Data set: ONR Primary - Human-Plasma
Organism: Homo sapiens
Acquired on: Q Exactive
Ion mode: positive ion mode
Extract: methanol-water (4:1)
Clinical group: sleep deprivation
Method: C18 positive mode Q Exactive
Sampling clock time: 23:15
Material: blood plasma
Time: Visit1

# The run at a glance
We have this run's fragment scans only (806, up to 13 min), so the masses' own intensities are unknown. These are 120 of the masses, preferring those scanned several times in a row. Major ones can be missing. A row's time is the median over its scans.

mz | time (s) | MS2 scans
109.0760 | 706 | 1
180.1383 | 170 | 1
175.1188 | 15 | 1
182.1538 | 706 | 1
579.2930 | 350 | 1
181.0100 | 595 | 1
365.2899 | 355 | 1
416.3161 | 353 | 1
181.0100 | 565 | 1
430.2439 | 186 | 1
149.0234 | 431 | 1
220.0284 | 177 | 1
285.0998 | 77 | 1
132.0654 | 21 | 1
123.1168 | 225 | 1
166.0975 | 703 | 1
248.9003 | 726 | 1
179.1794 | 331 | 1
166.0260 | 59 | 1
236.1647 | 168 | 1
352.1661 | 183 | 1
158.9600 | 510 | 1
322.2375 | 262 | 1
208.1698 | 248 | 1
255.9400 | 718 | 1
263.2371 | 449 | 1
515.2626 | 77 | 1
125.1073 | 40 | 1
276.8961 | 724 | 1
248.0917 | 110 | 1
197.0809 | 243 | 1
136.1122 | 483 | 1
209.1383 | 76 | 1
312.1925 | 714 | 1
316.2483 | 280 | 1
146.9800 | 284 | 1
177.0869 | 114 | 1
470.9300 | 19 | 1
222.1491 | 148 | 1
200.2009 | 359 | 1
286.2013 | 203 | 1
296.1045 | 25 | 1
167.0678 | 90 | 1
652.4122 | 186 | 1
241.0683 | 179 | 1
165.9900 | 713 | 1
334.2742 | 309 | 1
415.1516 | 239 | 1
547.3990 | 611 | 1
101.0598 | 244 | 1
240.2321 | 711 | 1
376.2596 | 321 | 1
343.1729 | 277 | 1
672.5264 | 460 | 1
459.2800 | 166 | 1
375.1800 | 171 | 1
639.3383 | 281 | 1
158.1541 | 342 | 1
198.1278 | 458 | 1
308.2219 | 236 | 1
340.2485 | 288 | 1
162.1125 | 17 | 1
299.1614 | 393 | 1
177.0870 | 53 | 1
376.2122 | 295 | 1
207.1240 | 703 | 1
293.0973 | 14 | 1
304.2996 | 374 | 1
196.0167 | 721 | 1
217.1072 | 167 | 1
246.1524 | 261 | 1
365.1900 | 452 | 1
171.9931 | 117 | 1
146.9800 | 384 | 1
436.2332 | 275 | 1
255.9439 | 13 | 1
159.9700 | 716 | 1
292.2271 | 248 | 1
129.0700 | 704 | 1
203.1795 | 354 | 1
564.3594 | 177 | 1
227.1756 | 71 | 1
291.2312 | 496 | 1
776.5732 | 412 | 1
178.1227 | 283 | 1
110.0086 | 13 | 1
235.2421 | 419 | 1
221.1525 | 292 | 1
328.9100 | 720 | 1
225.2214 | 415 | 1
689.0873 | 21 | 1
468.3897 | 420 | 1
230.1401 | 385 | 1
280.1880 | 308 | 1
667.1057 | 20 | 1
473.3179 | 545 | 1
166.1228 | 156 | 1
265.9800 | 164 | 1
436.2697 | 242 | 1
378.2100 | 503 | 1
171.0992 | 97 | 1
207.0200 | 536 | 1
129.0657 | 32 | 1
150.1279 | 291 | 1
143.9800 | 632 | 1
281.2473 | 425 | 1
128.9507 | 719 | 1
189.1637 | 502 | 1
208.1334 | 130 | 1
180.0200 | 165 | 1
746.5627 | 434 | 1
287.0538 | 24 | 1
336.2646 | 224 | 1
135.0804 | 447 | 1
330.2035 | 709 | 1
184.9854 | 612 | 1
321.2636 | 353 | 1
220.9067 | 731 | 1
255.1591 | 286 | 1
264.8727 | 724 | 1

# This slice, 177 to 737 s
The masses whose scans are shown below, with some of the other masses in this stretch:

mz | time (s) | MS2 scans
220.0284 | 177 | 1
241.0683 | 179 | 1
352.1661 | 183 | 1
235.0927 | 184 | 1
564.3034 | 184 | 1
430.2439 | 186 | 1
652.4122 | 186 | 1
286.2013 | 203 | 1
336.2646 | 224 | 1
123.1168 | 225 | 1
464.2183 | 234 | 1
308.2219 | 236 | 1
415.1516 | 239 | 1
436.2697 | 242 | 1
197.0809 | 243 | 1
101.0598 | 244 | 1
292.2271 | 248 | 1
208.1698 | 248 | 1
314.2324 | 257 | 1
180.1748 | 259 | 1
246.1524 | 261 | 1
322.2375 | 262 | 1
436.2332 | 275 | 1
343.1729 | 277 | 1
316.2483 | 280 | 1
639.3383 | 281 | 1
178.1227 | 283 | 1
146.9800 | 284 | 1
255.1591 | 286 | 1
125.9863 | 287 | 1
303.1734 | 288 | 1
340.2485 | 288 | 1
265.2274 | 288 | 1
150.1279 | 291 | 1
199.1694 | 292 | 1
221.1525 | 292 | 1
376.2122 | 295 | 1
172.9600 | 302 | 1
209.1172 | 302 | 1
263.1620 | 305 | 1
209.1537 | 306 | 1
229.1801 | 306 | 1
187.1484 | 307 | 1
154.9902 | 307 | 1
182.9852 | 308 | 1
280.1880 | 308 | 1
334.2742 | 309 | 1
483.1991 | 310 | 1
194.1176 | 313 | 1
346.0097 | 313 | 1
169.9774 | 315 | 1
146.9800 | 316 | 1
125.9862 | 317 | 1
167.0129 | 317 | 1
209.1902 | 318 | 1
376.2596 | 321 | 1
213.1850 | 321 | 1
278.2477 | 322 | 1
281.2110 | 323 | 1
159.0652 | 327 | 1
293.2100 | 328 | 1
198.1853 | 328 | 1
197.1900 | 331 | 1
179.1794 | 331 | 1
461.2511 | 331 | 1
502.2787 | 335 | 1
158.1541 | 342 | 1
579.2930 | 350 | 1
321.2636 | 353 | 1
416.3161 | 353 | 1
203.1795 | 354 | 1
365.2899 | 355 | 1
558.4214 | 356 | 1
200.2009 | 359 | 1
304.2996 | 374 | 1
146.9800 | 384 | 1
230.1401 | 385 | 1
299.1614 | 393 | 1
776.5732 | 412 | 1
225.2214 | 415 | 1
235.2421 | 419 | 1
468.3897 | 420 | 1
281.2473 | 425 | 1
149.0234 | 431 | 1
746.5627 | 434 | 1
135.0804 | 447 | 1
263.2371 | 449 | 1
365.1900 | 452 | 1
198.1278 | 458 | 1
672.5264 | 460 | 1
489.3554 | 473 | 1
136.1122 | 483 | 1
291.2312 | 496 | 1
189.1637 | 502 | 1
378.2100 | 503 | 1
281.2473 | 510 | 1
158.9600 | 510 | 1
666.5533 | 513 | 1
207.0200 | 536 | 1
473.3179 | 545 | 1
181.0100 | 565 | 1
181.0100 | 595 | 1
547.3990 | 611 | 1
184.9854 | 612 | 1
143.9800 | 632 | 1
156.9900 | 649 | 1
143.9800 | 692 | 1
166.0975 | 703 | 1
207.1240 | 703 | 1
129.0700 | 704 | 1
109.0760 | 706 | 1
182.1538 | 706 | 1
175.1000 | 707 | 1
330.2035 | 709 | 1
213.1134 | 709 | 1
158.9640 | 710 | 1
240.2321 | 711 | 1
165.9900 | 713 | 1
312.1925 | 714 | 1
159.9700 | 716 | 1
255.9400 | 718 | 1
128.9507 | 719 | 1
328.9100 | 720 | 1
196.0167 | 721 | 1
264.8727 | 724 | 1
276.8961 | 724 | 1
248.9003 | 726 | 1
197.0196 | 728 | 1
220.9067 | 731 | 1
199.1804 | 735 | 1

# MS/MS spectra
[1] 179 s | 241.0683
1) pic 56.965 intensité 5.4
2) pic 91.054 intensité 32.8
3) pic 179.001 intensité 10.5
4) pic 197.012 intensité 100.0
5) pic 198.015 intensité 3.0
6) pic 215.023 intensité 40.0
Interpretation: Ion formula C9H14NaO6+; adduct and structure open. This scan alone may not settle the call. Some main peaks are unassigned, so the spectrum may be mixed.

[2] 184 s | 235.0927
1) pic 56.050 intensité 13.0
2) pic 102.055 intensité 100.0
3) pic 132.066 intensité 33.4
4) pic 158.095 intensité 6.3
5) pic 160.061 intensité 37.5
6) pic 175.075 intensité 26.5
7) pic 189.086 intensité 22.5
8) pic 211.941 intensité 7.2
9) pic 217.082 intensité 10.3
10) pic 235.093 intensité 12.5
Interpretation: [M+H]+ of C8H14N2O6; best candidate, uncertain: Ethylenediaminetriacetic acid, O=C(O)CNCCN(CC(=O)O)CC(=O)O. Confidence 0.70. Likely class: Carboxylic acids and derivatives.
Candidates for C8H14N2O6 [M+H]+, with the chance of each: 0.70 Ethylenediaminetriacetic acid, O=C(O)CNCCN(CC(=O)O)CC(=O)O | 0.30 not listed
Annotated peaks: 235.093 = C8H15N2O6+ precursor | 217.082 = C8H13N2O5+ | 189.086 = C7H13N2O4+ | 160.061 = C6H10NO4+ | 132.066 = C5H10NO3+ | 102.055 = C4H8NO2+ | 56.050 = C3H6N+

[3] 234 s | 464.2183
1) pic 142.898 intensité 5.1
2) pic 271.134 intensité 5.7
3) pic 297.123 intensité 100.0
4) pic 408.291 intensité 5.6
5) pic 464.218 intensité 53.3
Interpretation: Ion formula probably C26H30N3O5+. Confidence 0.88.
Annotated peaks: 464.218 = C26H30N3O5+ precursor | 297.123 = C17H17N2O3+

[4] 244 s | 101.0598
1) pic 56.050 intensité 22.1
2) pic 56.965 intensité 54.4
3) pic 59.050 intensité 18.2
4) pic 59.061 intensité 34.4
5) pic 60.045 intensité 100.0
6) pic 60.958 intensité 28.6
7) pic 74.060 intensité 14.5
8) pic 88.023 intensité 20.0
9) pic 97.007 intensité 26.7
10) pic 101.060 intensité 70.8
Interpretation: Precursor loses C2H2O to 59.050. Low-mass fragments fit 60.045 C2H6NO+, 59.061 C2H7N2+, 59.050 C3H7O+, 56.050 C3H6N+.

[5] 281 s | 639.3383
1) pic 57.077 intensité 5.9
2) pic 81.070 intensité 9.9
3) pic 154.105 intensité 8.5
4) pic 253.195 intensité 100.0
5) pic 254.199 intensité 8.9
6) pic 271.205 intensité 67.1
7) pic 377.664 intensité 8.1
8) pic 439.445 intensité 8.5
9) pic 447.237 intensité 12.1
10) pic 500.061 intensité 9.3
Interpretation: Low-mass fragments fit 81.070 C6H9+. Tentative formulas, best first: C33H51O12+ 0.40.

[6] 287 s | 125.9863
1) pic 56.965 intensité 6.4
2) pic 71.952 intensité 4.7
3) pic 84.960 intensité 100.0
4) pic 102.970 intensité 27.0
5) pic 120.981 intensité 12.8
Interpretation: Likely calcium adduct ion: CaC3H4NO2+. Confidence 0.65.

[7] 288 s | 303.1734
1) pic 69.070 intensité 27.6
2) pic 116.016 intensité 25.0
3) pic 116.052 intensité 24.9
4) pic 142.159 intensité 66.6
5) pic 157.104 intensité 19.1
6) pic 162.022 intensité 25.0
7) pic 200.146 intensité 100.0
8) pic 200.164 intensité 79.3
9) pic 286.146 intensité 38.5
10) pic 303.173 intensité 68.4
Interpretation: Likely 2-[(2-octyl-1,3-thiazolidine-4-carbonyl)amino]acetic acid, CCCCCCCCC1NC(C(=O)NCC(=O)O)CS1 or a close isomer (C14H26N2O3S, [M+H]+). Confidence 0.72.
Annotated peaks: 303.173 = C14H27N2O3S+ precursor | 200.164 = C11H22NO2+ | 200.146 = C11H22NS+ | 162.022 = C5H8NO3S+ | 157.104 = C9H17S+ | 142.159 = C9H20N+ | 116.052 = C5H10NS+ | 116.016 = C4H6NOS+ | 69.070 = C5H9+

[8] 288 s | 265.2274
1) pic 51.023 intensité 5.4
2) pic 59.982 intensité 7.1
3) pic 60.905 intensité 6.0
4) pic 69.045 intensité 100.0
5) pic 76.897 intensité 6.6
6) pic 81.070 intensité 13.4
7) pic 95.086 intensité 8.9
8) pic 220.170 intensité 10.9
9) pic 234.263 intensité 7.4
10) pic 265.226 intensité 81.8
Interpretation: C16H29N2O+; most likely C16H28N2O as [M+H]+. No structure assigned. Confidence 0.88. Likely class: Azoles.
Candidates for C16H28N2O [M+H]+, with the chance of each: 0.42 1-imidazol-1-yltridecan-1-one, CCCCCCCCCCCCC(=O)n1ccnc1 | 0.05 1-cyclohexyl-2-imidazol-1-yl-4,4-dimethylpentan-3-ol, CC(C)(C)C(O)C(CC1CCCCC1)n1ccnc1 | 0.53 not listed
Annotated peaks: 265.226 = C16H29N2O+ precursor | 220.170 = C14H22NO+ | 95.086 = C7H11+ | 81.070 = C6H9+ | 69.045 = C3H5N2+ | 51.023 = C4H3+

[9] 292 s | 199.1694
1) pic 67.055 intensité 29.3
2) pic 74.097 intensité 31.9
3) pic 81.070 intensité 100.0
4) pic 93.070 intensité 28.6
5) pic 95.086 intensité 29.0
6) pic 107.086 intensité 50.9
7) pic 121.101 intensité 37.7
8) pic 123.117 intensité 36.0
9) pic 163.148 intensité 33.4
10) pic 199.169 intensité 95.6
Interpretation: C12H23O2+; most likely C12H22O2 as [M+H]+. No structure assigned. Confidence 0.88.
Annotated peaks: 199.169 = C12H23O2+ precursor | 163.148 = C12H19+ | 123.117 = C9H15+ | 121.101 = C9H13+ | 107.086 = C8H11+ | 95.086 = C7H11+ | 93.070 = C7H9+ | 81.070 = C6H9+ | 67.055 = C5H7+

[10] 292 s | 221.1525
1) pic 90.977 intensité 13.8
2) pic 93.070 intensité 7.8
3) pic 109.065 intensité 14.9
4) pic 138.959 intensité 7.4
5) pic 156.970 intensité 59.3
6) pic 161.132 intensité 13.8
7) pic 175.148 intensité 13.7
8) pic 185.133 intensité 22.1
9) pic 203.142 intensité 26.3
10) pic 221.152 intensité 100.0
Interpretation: Ion formula C14H21O2+; adduct and structure open. Confidence 0.99.
Candidates for C14H20O2 [M+H]+, with the chance of each: 0.06 CC1=CC2OC3CCC(C)(C2CC1)C31CO1 | 0.03 O=C1C2CC3CCCCC3(O2)C12CCCC2 | 0.03 tricyclo[6.6.0.01,5]tetradecane-6,14-dione, O=C1CC2CCCCCC(=O)C23CCCC13 | 0.88 not listed
Annotated peaks: 221.152 = C14H21O2+ precursor | 203.142 = C14H19O+ | 185.133 = C14H17+ | 175.148 = C13H19+ | 161.132 = C12H17+ | 109.065 = C7H9O+ | 93.070 = C7H9+

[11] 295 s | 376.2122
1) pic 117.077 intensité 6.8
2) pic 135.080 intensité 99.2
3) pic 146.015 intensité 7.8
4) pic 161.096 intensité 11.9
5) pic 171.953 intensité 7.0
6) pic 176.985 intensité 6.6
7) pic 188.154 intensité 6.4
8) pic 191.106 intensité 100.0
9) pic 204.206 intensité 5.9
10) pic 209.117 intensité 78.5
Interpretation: Likely Bisphenol A (2,3-dihydroxypropyl) glycidyl ether, CC(C)(c1ccc(OCC(O)CO)cc1)c1ccc(OCC2CO2)cc1 (C21H26O5, [M+NH4]+). Confidence 0.88.
Candidates for C21H26O5 [M+NH4]+, with the chance of each: 0.88 Bisphenol A (2,3-dihydroxypropyl) glycidyl ether, CC(C)(c1ccc(OCC(O)CO)cc1)c1ccc(OCC2CO2)cc1 | 0.12 not listed
Annotated peaks: 209.117 = C12H17O3+ from *C(C)(C)c1ccc(OCC(O)CO)cc1 | 191.106 = C12H15O2+ from *C(C)(C)c1ccc(OCC2CO2)cc1 | 161.096 = C11H13O+ | 135.080 = C9H11O+

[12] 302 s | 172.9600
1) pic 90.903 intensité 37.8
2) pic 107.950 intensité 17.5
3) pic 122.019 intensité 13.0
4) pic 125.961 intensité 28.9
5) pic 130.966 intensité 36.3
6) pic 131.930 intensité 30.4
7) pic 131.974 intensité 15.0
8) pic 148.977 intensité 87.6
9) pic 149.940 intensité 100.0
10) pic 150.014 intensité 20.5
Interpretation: Reads as inorganic or metal-containing ion. Confidence 0.80.

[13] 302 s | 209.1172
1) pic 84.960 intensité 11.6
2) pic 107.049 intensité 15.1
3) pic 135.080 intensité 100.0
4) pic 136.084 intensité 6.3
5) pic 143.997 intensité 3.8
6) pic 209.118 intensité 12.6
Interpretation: Ion formula C12H17O3+; adduct and structure open. This scan alone may not settle the call. Confidence 0.97.
Annotated peaks: 209.118 = C12H17O3+ precursor | 135.080 = C9H11O+ | 107.049 = C7H7O+

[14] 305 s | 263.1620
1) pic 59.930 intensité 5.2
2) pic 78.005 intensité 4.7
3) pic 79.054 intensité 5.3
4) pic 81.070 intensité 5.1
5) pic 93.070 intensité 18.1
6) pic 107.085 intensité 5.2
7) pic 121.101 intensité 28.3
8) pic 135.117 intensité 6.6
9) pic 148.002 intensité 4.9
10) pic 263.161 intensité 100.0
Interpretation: Ion formula probably C14H24NaO3+. Confidence 0.53.
Annotated peaks: 263.161 = C14H24NaO3+ precursor | 135.117 = C10H15+ | 121.101 = C9H13+ | 107.085 = C8H11+ | 93.070 = C7H9+ | 81.070 = C6H9+ | 79.054 = C6H7+

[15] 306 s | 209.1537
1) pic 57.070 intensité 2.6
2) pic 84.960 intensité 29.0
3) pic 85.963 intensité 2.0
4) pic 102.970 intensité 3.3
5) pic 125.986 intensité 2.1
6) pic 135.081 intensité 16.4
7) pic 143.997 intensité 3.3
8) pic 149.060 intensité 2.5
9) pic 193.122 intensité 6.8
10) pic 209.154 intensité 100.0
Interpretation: Ion formula probably C13H21O2+.

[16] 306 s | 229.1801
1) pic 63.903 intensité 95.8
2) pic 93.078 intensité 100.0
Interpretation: Ion formula probably C13H25O3+. This scan alone may not settle the call.

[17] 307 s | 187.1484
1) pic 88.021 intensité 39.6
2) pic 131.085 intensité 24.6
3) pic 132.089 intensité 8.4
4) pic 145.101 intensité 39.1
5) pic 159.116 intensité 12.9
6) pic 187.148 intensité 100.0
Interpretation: Ion formula C14H19+; adduct and structure open. Confidence 1.00.
Annotated peaks: 187.148 = C14H19+ precursor | 159.116 = C12H15+ | 145.101 = C11H13+ | 131.085 = C10H11+

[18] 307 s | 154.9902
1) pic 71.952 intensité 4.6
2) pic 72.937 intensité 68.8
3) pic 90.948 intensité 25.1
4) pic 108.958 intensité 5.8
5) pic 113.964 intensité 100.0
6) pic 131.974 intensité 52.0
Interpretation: Reads as inorganic or metal-containing ion. Confidence 0.80.

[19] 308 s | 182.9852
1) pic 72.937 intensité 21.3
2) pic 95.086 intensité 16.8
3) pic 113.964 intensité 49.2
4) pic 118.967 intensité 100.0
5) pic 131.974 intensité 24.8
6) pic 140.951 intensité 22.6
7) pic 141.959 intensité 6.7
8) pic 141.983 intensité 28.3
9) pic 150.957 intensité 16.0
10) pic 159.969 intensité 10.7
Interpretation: Reads as inorganic or metal-containing ion. Confidence 0.80.

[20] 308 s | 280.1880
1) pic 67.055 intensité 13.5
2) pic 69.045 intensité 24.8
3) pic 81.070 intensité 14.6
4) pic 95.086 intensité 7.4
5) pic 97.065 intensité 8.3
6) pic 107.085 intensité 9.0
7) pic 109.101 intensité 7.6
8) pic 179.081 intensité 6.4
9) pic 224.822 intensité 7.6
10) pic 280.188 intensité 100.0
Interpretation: C14H27NNaO3+; most likely C14H27NO3 as [M+Na]+. No structure assigned. Another ion of the same compound would help confirm this. Confidence 0.81.
Annotated peaks: 280.188 = C14H27NNaO3+ precursor | 109.101 = C8H13+ | 107.085 = C8H11+ | 97.065 = C6H9O+ | 95.086 = C7H11+ | 81.070 = C6H9+ | 67.055 = C5H7+

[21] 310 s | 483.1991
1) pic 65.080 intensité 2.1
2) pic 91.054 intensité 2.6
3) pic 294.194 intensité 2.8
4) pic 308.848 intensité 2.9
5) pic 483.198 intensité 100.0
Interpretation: Ion formula C25H32NaO8+; adduct and structure open. Another ion of the same compound would help confirm this.

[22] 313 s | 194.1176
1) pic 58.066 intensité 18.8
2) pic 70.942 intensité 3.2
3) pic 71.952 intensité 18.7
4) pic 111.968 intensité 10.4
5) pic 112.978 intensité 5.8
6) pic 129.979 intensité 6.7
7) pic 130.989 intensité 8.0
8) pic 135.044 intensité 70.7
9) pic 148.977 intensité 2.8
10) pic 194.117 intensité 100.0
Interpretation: C11H16NO2+; most likely C11H16NO2 as [M]+. No structure assigned. Confidence 0.81.
Candidates for C11H16NO2 [M]+, with the chance of each: 0.48 (4-carboxyphenyl)methyl-trimethylazanium, C[N+](C)(C)Cc1ccc(C(=O)O)cc1 | 0.03 (3-carboxyphenyl)methyl-trimethylazanium, C[N+](C)(C)Cc1cccc(C(=O)O)c1 | 0.49 not listed
Annotated peaks: 194.117 = C11H16NO2+ precursor | 135.044 = C8H7O2+ | 58.066 = C3H8N+

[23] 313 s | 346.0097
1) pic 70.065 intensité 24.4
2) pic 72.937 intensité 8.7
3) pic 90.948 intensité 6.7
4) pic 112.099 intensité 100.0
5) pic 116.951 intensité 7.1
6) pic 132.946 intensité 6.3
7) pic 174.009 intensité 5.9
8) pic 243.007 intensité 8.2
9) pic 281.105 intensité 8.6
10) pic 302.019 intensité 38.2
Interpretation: Precursor loses CO2 to 302.019. Low-mass fragments fit 70.065 C4H8N+.

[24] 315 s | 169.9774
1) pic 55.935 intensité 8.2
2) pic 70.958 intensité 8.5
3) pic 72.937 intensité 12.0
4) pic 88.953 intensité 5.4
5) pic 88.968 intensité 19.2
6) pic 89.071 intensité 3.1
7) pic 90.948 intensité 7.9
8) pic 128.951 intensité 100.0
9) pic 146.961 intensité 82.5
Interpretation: Reads as inorganic or metal-containing ion. Confidence 0.80.

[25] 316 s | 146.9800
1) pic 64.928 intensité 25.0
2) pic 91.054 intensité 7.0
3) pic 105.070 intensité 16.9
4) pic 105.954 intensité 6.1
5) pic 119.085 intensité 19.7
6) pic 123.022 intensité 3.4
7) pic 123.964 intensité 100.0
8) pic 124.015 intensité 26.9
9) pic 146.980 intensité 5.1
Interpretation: Reads as inorganic or metal-containing ion. This scan alone may not settle the call. Confidence 0.73.

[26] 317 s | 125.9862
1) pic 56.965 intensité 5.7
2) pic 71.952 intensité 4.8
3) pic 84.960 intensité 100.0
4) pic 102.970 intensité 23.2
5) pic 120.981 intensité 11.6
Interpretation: Likely calcium adduct ion: CaC3H4NO2+. Confidence 0.65.

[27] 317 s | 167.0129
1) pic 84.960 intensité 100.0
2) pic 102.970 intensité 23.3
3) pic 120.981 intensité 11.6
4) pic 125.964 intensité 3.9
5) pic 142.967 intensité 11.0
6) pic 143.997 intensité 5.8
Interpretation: Reads as inorganic or metal-containing ion. Confidence 0.80.

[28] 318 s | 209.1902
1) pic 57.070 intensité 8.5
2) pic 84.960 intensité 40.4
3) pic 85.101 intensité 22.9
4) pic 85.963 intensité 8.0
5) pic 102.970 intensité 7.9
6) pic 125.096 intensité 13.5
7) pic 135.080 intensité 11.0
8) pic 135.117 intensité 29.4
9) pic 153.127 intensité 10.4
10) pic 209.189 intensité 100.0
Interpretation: Ion formula C14H25O+; adduct and structure open. Confidence 1.00.
Annotated peaks: 209.189 = C14H25O+ precursor | 153.127 = C10H17O+ | 135.117 = C10H15+ | 125.096 = C8H13O+ | 85.101 = C6H13+ | 57.070 = C4H9+

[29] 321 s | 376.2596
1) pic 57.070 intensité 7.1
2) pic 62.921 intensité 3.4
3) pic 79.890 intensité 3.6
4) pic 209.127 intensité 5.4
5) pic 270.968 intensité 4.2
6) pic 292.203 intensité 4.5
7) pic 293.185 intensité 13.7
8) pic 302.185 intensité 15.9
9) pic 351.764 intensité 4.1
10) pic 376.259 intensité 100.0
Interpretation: [M+H]+ of C21H33N3O3; best candidate, uncertain: CC(C)(C)C(=O)Nc1cc(NC(=O)C(C)(C)C)cc(NC(=O)C(C)(C)C)c1. This scan alone may not settle the call. Confidence 0.69.
Candidates for C21H33N3O3 [M+H]+, with the chance of each: 0.69 CC(C)(C)C(=O)Nc1cc(NC(=O)C(C)(C)C)cc(NC(=O)C(C)(C)C)c1 | 0.31 not listed
Annotated peaks: 376.259 = C21H34N3O3+ precursor | 302.185 = C17H24N3O2+ | 293.185 = C16H25N2O3+ | 57.070 = C4H9+

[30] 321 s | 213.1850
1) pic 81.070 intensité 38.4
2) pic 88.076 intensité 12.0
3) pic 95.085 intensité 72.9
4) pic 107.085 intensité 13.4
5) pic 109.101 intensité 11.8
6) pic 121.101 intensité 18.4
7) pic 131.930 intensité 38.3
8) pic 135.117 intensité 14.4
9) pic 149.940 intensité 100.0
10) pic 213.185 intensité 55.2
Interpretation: C13H25O2+; most likely C13H24O2 as [M+H]+. No structure assigned. Confidence 0.88.
Annotated peaks: 213.185 = C13H25O2+ precursor | 135.117 = C10H15+ | 109.101 = C8H13+ | 107.085 = C8H11+ | 95.085 = C7H11+ | 81.070 = C6H9+

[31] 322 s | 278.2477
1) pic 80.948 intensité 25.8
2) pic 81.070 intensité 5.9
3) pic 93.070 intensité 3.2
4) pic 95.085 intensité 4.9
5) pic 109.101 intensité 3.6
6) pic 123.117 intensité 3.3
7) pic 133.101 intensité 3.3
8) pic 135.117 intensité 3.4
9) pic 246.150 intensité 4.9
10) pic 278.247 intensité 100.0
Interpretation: Ion formula probably C18H32NO+. This scan alone may not settle the call. Confidence 0.89.
Annotated peaks: 278.247 = C18H32NO+ precursor | 135.117 = C10H15+ | 133.101 = C10H13+ | 123.117 = C9H15+ | 109.101 = C8H13+ | 95.085 = C7H11+ | 93.070 = C7H9+ | 81.070 = C6H9+

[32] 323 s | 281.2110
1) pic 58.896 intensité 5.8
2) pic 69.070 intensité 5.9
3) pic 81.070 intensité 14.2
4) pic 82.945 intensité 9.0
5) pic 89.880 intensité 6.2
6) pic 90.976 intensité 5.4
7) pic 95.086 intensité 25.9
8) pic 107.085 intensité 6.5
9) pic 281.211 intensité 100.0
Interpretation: Ion formula probably C17H29O3+. Confidence 0.88.
Candidates for C17H28O3 [M+H]+, with the chance of each: 0.39 1,9-Caryolanediol 9-acetate, CC(=O)OC1CCC2(O)CC1(C)CCC1C2CC1(C)C | 0.04 COC1CC(C)(C)C2CCC3(C)CC12CCC3OC=O | 0.03 17-methyl-1-oxacycloheptadec-5-ene-2,4-dione, CC1CCCCCCCCCCC=CC(=O)CC(=O)O1 | 0.54 not listed
Annotated peaks: 281.211 = C17H29O3+ precursor | 107.085 = C8H11+ | 95.086 = C7H11+ | 81.070 = C6H9+ | 69.070 = C5H9+

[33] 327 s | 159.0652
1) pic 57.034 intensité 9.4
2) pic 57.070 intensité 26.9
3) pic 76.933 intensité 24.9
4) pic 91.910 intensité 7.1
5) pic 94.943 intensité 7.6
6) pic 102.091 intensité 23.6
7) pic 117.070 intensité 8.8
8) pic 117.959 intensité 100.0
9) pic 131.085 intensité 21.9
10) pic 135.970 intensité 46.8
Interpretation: Reads as inorganic or metal-containing ion. This scan alone may not settle the call. Confidence 0.78.

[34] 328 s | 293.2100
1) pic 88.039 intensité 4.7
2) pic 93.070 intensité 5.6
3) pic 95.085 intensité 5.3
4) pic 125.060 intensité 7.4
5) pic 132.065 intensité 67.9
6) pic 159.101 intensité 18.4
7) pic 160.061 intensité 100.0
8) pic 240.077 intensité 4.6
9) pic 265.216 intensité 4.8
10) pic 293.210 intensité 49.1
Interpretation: Low-mass fragments fit 159.101 C8H15O3+, 125.060 C7H9O2+, 95.085 C7H11+, 93.070 C7H9+.

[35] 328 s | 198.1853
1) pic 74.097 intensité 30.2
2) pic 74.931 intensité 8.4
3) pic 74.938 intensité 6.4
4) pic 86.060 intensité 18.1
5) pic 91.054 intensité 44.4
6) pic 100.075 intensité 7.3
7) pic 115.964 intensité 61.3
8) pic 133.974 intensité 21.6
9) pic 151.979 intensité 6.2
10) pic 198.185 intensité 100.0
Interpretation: Ion formula probably C12H24NO+.

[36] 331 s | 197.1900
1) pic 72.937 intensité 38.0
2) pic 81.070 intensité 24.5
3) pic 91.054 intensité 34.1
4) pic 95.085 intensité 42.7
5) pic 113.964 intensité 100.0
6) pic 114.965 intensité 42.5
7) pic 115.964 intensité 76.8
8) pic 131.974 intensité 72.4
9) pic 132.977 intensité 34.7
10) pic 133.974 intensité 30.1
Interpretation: Ion formula C13H25O+; adduct and structure open. Another ion of the same compound would help confirm this. Some main peaks are unassigned, so the spectrum may be mixed.

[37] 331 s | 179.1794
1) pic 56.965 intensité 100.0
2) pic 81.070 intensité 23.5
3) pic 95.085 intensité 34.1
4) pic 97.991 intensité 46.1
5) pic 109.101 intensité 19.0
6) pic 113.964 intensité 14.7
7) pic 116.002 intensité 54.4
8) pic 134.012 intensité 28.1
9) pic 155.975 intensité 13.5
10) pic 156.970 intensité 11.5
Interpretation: Ion formula C13H23+; adduct and structure open. Some main peaks are unassigned, so the spectrum may be mixed.

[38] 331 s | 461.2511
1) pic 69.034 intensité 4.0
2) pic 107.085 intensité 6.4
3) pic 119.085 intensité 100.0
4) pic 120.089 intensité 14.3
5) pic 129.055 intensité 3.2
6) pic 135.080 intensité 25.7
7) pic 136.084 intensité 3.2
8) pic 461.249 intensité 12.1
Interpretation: Ion formula probably C24H38NaO7+. This scan alone may not settle the call. Confidence 0.71.
Annotated peaks: 461.249 = C24H38NaO7+ precursor | 135.080 = C9H11O+ | 119.085 = C9H11+ | 107.085 = C8H11+ | 69.034 = C4H5O+

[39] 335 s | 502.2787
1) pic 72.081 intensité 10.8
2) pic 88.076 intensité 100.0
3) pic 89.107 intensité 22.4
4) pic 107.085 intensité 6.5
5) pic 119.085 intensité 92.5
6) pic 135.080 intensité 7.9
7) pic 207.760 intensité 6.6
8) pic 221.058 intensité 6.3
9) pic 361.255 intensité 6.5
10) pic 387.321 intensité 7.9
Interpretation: Low-mass fragments fit 119.085 C9H11+, 107.085 C8H11+, 89.107 C4H13N2+, 88.076 C4H10NO+, 72.081 C4H10N+.

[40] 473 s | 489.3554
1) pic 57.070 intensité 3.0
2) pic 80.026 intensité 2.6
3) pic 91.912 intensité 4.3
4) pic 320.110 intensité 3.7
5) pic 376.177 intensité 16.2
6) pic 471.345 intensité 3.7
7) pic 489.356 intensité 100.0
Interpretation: Precursor loses H2O to 471.345. Low-mass fragments fit 57.070 C4H9+.

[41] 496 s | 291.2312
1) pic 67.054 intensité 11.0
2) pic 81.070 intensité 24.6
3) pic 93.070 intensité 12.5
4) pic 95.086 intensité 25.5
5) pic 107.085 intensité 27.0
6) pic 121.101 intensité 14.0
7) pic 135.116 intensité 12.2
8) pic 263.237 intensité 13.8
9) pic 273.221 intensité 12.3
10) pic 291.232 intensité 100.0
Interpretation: Ion formula C19H31O2+; adduct and structure open. Confidence 0.99.
Annotated peaks: 291.232 = C19H31O2+ precursor | 273.221 = C19H29O+ | 263.237 = C18H31O+ | 135.116 = C10H15+ | 121.101 = C9H13+ | 107.085 = C8H11+ | 95.086 = C7H11+ | 93.070 = C7H9+ | 81.070 = C6H9+ | 67.054 = C5H7+

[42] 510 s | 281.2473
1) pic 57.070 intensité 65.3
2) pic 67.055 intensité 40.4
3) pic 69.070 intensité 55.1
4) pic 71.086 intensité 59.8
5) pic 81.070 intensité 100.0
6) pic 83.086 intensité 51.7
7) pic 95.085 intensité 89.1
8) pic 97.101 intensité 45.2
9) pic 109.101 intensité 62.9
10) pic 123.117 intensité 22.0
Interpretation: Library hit: 9,10-Dihydroxystearic acid; C18H36O4; [M+H-2H2O]+; C(CC)CCCCCC(O)C(O)CCCCCCCC(=O)O. Branching and double-bond position are not determined by this spectrum.
Annotated peaks: 123.117 = C9H15+ | 109.101 = C8H13+ | 97.101 = C7H13+ | 95.085 = C7H11+ | 83.086 = C6H11+ | 81.070 = C6H9+ | 71.086 = C5H11+ | 69.070 = C5H9+ | 67.055 = C5H7+ | 57.070 = C4H9+

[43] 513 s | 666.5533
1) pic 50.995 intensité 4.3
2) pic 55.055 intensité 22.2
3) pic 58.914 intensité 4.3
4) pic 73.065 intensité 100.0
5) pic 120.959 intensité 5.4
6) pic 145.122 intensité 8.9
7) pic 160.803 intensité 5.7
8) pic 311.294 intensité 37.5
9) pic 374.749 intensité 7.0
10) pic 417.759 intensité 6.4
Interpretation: Low-mass fragments fit 73.065 C4H9O+, 55.055 C4H7+. Tentative formulas, best first: C36H76NO9+ 0.14.

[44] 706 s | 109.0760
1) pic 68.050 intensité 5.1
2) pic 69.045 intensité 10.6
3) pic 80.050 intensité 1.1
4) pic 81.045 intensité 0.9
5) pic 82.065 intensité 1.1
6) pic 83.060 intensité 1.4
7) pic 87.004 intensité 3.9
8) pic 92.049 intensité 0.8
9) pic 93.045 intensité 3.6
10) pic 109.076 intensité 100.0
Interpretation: Ion formula C6H9N2+; adduct and structure open. Confidence 0.90.
Annotated peaks: 109.076 = C6H9N2+ precursor | 93.045 = C5H5N2+ | 92.049 = C6H6N+ | 83.060 = C4H7N2+ | 82.065 = C5H8N+ | 81.045 = C4H5N2+ | 80.050 = C5H6N+ | 69.045 = C3H5N2+ | 68.050 = C4H6N+

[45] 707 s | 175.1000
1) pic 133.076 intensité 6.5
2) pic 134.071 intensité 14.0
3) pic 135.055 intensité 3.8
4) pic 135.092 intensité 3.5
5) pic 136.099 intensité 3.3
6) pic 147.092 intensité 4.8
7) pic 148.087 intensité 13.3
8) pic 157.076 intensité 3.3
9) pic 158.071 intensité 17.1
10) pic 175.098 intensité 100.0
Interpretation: Ion formula C9H11N4+; adduct and structure open. Confidence 0.91.
Annotated peaks: 175.098 = C9H11N4+ precursor | 158.071 = C9H8N3+ | 148.087 = C8H10N3+ | 135.092 = C8H11N2+ | 134.071 = C7H8N3+ | 133.076 = C8H9N2+

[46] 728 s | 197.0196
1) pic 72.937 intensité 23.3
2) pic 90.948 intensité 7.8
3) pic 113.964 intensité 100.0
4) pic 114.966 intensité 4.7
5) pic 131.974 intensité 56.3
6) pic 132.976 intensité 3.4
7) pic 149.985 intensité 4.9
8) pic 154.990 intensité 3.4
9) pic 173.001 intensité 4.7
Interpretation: Reads as inorganic or metal-containing ion. Confidence 0.80.

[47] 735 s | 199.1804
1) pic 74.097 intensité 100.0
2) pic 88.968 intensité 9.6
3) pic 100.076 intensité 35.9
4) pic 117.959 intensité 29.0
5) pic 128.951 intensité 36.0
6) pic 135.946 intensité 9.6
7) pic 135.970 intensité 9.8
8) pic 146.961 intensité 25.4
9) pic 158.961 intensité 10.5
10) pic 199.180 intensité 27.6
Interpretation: Ion formula probably C11H23N2O+. This spectrum alone may not be enough to confirm it. Confidence 0.84.
Candidates for C11H22N2O [M+H]+, with the chance of each: 0.13 3-cyclohexyl-1,1-diethylurea, CCN(CC)C(=O)NC1CCCCC1 | 0.87 not listed
Annotated peaks: 199.180 = C11H23N2O+ precursor | 100.076 = C5H10NO+ | 74.097 = C4H12N+

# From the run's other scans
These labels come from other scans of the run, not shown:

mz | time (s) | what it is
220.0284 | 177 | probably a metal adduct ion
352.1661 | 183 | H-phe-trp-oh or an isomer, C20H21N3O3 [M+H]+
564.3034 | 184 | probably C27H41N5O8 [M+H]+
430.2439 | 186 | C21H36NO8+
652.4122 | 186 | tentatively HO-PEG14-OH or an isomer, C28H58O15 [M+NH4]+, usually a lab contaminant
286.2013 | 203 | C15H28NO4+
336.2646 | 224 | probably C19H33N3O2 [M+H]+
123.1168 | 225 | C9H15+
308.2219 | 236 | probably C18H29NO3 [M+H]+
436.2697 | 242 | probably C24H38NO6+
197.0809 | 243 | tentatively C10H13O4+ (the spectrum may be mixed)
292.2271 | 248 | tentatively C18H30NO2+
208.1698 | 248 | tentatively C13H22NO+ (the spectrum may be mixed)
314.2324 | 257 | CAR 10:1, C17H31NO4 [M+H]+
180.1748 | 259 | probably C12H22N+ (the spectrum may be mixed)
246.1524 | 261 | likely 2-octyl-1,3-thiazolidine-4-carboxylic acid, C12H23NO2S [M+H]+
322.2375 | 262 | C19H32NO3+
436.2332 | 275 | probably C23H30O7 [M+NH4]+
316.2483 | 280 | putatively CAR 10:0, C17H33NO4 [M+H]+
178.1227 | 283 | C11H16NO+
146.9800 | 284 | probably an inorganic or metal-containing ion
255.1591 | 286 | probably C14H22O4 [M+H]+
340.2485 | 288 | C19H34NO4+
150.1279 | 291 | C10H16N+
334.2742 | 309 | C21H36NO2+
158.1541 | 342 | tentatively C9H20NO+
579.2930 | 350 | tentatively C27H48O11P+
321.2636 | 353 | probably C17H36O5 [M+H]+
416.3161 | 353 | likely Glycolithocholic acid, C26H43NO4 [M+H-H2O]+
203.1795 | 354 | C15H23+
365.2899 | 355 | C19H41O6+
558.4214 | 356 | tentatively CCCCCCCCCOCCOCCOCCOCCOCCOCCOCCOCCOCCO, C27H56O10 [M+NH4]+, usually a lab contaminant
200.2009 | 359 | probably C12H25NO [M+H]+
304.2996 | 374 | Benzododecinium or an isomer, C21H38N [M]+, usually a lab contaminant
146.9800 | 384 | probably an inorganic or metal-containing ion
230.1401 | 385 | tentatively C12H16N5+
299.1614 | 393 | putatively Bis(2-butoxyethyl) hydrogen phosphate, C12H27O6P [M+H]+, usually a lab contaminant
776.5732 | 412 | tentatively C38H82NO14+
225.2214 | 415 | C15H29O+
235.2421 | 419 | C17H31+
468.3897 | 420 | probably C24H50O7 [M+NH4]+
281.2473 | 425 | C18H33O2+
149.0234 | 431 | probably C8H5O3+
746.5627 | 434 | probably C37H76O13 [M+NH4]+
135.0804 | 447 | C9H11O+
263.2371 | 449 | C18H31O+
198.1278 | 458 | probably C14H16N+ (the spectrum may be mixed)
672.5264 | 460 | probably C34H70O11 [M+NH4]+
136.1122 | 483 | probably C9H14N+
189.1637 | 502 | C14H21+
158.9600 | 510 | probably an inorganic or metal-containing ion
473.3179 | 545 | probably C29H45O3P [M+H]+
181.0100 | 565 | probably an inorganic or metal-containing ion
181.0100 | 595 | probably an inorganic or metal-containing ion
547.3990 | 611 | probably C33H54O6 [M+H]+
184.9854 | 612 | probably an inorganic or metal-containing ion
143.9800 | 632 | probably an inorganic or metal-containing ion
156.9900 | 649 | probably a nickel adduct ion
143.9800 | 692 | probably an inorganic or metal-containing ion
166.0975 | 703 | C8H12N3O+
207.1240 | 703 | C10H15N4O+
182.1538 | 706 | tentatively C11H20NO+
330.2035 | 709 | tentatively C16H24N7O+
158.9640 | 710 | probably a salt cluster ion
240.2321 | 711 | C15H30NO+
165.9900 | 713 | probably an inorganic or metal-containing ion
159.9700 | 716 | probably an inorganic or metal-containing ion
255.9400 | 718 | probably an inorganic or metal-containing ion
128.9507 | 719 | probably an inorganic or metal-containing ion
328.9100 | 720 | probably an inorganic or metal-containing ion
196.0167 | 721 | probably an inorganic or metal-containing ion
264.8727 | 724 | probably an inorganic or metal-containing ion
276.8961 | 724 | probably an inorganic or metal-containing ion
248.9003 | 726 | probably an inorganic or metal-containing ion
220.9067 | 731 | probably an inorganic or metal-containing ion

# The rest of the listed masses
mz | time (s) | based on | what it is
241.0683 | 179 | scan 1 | probably C9H14NaO6+ (the spectrum may be mixed)
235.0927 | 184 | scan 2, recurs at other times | tentatively Ethylenediaminetriacetic acid, C8H14N2O6 [M+H]+ (perhaps background, or a peak's tail)
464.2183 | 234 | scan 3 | tentatively C26H30N3O5+
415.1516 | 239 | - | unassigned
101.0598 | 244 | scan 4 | unassigned
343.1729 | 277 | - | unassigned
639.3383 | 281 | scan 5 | unassigned
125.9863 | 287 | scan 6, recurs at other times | probably a calcium adduct ion (perhaps background, or a peak's tail)
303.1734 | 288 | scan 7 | likely 2-[(2-octyl-1,3-thiazolidine-4-carbonyl)amino]acetic acid or an isomer, C14H26N2O3S [M+H]+
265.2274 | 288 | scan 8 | probably C16H28N2O [M+H]+
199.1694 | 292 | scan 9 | probably C12H22O2 [M+H]+
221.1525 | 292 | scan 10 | C14H21O2+
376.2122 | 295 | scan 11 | likely Bisphenol A (2,3-dihydroxypropyl) glycidyl ether, C21H26O5 [M+NH4]+, usually a lab contaminant
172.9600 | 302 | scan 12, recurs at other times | probably an inorganic or metal-containing ion (perhaps background, or a peak's tail)
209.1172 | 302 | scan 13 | probably C12H17O3+
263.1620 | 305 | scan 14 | tentatively C14H24NaO3+
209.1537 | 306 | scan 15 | tentatively C13H21O2+
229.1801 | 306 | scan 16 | tentatively C13H25O3+
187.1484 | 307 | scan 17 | C14H19+
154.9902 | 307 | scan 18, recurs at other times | probably an inorganic or metal-containing ion (perhaps background, or a peak's tail)
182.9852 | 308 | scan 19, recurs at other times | probably an inorganic or metal-containing ion (perhaps background, or a peak's tail)
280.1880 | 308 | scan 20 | probably C14H27NO3 [M+Na]+
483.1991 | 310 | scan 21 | probably C25H32NaO8+
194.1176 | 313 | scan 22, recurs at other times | probably C11H16NO2 [M]+ (perhaps background, or a peak's tail)
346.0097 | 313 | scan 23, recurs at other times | unassigned (perhaps background, or a peak's tail)
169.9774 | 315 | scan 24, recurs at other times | probably an inorganic or metal-containing ion (perhaps background, or a peak's tail)
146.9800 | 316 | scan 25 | probably an inorganic or metal-containing ion
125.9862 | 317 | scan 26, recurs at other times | probably a calcium adduct ion (perhaps background, or a peak's tail)
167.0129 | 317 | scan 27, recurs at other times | probably an inorganic or metal-containing ion (perhaps background, or a peak's tail)
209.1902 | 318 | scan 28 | C14H25O+
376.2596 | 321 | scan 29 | tentatively CC(C)(C)C(=O)Nc1cc(NC(=O)C(C)(C)C)cc(NC(=O)C(C)(C)C)c1, C21H33N3O3 [M+H]+, usually a lab contaminant
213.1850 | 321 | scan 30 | probably C13H24O2 [M+H]+
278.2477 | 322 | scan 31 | tentatively C18H32NO+
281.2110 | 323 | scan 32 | tentatively C17H29O3+
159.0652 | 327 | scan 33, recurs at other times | probably an inorganic or metal-containing ion (perhaps background, or a peak's tail)
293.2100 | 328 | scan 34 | unassigned
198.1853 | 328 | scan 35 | tentatively C12H24NO+
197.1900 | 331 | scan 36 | probably C13H25O+ (the spectrum may be mixed)
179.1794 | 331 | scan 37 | probably C13H23+ (the spectrum may be mixed)
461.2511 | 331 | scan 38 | tentatively C24H38NaO7+
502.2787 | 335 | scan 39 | unassigned
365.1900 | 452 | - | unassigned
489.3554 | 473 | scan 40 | unassigned
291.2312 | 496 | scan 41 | C19H31O2+
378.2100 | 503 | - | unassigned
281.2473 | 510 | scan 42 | putatively 9,10-Dihydroxystearic acid or an isomer, C18H36O4 [M+H-2H2O]+
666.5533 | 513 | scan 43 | unassigned
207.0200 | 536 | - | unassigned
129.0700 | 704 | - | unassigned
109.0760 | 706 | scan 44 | C6H9N2+
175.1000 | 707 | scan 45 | C9H11N4+
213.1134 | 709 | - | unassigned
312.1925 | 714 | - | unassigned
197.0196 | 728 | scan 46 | probably an inorganic or metal-containing ion
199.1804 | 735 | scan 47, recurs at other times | tentatively C11H23N2O+ (perhaps background, or a peak's tail)